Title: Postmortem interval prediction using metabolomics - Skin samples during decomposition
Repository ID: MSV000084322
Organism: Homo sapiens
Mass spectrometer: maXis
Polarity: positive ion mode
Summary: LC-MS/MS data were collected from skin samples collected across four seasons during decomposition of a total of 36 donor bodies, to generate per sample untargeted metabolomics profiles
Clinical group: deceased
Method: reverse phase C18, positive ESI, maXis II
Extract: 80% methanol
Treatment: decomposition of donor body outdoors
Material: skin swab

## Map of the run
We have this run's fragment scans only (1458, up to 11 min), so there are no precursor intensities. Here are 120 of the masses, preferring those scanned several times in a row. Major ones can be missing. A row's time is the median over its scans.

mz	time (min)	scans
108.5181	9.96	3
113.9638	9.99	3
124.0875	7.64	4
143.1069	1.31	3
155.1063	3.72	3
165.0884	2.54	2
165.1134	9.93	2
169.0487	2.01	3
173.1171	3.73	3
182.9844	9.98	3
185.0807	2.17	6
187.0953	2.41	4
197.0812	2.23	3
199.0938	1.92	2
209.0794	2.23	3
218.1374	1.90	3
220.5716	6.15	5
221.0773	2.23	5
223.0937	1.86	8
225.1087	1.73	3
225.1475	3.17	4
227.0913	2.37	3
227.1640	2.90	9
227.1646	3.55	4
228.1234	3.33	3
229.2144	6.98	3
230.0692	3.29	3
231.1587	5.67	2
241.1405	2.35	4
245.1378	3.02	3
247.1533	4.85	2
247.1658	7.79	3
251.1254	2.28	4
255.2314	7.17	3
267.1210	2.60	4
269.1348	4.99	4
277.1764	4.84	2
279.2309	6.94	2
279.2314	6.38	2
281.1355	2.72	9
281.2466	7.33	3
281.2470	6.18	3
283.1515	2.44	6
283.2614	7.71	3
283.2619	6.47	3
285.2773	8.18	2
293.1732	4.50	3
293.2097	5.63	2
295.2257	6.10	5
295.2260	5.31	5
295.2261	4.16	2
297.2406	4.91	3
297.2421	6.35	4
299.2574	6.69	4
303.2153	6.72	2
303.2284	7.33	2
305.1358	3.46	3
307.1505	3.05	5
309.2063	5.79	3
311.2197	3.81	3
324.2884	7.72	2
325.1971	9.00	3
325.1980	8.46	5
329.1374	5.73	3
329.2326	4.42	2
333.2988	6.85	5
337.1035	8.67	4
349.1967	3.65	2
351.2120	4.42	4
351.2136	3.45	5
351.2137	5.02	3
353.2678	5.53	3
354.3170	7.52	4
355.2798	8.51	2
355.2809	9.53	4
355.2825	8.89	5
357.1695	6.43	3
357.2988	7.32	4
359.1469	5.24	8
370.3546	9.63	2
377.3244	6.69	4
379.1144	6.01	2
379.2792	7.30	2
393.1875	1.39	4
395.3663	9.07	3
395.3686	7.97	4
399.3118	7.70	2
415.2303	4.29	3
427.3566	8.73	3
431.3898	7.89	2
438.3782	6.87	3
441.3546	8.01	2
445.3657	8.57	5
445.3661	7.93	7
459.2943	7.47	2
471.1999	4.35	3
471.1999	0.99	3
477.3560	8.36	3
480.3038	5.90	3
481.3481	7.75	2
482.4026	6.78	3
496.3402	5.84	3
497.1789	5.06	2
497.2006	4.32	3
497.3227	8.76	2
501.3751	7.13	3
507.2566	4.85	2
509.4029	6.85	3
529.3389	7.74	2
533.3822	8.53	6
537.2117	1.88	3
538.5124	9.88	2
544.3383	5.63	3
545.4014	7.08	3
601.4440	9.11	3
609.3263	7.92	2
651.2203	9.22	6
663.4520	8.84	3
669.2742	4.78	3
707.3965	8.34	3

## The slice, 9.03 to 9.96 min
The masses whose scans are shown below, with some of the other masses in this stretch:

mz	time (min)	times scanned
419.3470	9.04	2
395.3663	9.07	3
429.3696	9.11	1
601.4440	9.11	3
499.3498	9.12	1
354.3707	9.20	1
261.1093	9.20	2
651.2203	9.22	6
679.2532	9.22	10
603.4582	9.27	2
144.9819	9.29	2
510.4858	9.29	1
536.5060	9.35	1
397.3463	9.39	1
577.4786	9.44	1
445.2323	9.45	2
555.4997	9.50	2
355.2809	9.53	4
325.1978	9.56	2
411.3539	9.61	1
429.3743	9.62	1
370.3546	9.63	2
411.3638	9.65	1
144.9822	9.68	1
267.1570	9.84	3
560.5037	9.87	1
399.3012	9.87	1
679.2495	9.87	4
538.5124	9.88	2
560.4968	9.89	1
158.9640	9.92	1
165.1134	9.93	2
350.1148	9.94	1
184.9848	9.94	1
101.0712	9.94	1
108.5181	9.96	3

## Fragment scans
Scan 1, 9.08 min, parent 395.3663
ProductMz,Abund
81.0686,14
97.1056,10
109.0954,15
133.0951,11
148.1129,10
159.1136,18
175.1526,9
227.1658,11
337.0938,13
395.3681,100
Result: Best ion formula, uncertain: C29H47+. This scan alone may not settle the call.

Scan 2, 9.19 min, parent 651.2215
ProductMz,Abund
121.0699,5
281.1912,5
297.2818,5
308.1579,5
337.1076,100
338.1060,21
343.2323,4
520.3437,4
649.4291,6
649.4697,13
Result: Composition C36H36NaO10+; not identified further. This scan alone may not settle the call.
Peak assignments:
m/z 281.1912 C20H25O+

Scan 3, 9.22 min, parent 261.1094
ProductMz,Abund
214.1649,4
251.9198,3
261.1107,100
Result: Composition C13H18NaO4+; not identified further. Another ion of the same compound would help confirm this.

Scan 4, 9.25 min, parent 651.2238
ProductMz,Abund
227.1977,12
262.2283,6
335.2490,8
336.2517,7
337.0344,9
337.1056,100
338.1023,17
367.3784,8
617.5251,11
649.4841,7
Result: Composition C36H36NaO10+; not identified further. This scan alone may not settle the call.

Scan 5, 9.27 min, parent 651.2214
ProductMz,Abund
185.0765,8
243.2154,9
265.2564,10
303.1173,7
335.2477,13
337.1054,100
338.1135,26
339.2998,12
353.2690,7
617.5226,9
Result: Composition C36H36NaO10+; not identified further. This scan alone may not settle the call.
Peak assignments:
m/z 185.0765 C7H14NaO4+

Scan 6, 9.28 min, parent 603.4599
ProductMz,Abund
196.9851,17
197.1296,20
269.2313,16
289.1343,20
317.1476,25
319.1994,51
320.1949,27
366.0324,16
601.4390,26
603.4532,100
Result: Best ion formula, uncertain: C35H64NaO6+. Another ion of the same compound would help confirm this.

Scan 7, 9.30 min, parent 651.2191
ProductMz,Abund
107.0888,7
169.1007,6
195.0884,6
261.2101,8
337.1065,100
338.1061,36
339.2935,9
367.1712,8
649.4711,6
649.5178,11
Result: Composition C36H36NaO10+; not identified further. This scan alone may not settle the call.
Peak assignments:
m/z 195.0884 C7H15O6+

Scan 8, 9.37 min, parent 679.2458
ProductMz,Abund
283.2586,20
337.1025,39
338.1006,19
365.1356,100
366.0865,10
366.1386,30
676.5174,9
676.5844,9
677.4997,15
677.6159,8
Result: Not annotated.

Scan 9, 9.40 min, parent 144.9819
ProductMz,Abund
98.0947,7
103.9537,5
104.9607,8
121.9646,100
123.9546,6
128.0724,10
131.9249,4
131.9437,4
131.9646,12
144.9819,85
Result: Reads as inorganic or metal-containing ion.

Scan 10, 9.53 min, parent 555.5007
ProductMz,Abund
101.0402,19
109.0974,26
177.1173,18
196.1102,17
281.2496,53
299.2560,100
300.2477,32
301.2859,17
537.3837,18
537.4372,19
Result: Best ion formula, uncertain: C34H67O5+. This scan alone may not settle the call.

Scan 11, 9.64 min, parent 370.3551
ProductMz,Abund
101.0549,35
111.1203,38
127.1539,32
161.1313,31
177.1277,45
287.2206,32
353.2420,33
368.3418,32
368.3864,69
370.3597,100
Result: No annotation.

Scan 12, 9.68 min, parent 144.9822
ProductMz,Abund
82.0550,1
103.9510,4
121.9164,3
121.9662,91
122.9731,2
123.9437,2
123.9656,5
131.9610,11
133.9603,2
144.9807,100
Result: Reads as inorganic or metal-containing ion.

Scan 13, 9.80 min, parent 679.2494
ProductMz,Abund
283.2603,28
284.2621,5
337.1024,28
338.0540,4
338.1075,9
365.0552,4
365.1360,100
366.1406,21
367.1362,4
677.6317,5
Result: Formula candidates: C33H44O13P+ 0.11.

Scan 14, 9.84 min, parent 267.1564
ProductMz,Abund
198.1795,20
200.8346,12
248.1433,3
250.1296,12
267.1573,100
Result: Composition C13H24NaO4+; not identified further. This scan alone may not settle the call.

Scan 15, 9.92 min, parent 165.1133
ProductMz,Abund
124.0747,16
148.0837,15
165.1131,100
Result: Likely formula C8H12N4 ([M+H]+, ion C8H13N4+). This scan alone may not settle the call.
Candidates for C8H12N4 [M+H]+, with the chance of each:
0.22 2-methyl-4-N-prop-2-enylpyrimidine-4,6-diamine, C=CCNc1cc(N)nc(C)n1
0.04 N'-(4-hydrazinylphenyl)ethanimidamide, CC(N)=Nc1ccc(NN)cc1
0.04 5,6,7,8-tetrahydrophthalazine-1,4-diamine, Nc1nnc(N)c2c1CCCC2
0.70 other

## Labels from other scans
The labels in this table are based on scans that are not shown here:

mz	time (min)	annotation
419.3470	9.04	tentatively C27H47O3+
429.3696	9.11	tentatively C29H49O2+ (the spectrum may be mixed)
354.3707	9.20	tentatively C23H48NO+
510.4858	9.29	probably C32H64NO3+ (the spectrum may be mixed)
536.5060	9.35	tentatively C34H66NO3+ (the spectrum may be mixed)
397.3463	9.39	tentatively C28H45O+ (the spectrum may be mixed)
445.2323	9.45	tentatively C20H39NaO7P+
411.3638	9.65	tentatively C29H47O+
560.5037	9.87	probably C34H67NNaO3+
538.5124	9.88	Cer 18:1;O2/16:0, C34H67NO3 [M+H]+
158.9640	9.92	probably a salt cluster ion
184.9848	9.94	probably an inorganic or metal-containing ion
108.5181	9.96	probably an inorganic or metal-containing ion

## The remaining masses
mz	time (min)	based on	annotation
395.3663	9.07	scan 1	tentatively C29H47+
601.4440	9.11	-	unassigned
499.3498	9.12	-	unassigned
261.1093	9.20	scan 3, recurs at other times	probably C13H18NaO4+ (perhaps background, or a peak's tail)
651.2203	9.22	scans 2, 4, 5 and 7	probably C36H36NaO10+
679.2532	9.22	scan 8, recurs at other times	unassigned (perhaps background, or a peak's tail)
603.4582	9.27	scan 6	tentatively C35H64NaO6+
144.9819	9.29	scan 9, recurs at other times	probably an inorganic or metal-containing ion (perhaps background, or a peak's tail)
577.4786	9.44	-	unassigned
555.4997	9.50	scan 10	tentatively C34H67O5+
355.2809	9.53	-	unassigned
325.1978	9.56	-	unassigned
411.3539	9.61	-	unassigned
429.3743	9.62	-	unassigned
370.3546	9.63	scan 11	unassigned
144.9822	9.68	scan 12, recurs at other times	probably an inorganic or metal-containing ion (perhaps background, or a peak's tail)
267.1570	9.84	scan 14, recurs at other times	probably C13H24NaO4+ (perhaps background, or a peak's tail)
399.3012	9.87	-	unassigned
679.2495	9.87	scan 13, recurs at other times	unassigned (perhaps background, or a peak's tail)
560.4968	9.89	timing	probably [M+Na]+ of the molecule that gives 538.5124 (Cer 18:1;O2/16:0)
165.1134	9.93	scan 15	probably C8H12N4 [M+H]+
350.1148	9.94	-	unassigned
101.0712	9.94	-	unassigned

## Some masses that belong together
- At 9.88 min, 2 masses probably come from one molecule, Cer 18:1;O2/16:0 (C34H67NO3): 538.5124 [M+H]+ and 560.4968 [M+Na]+.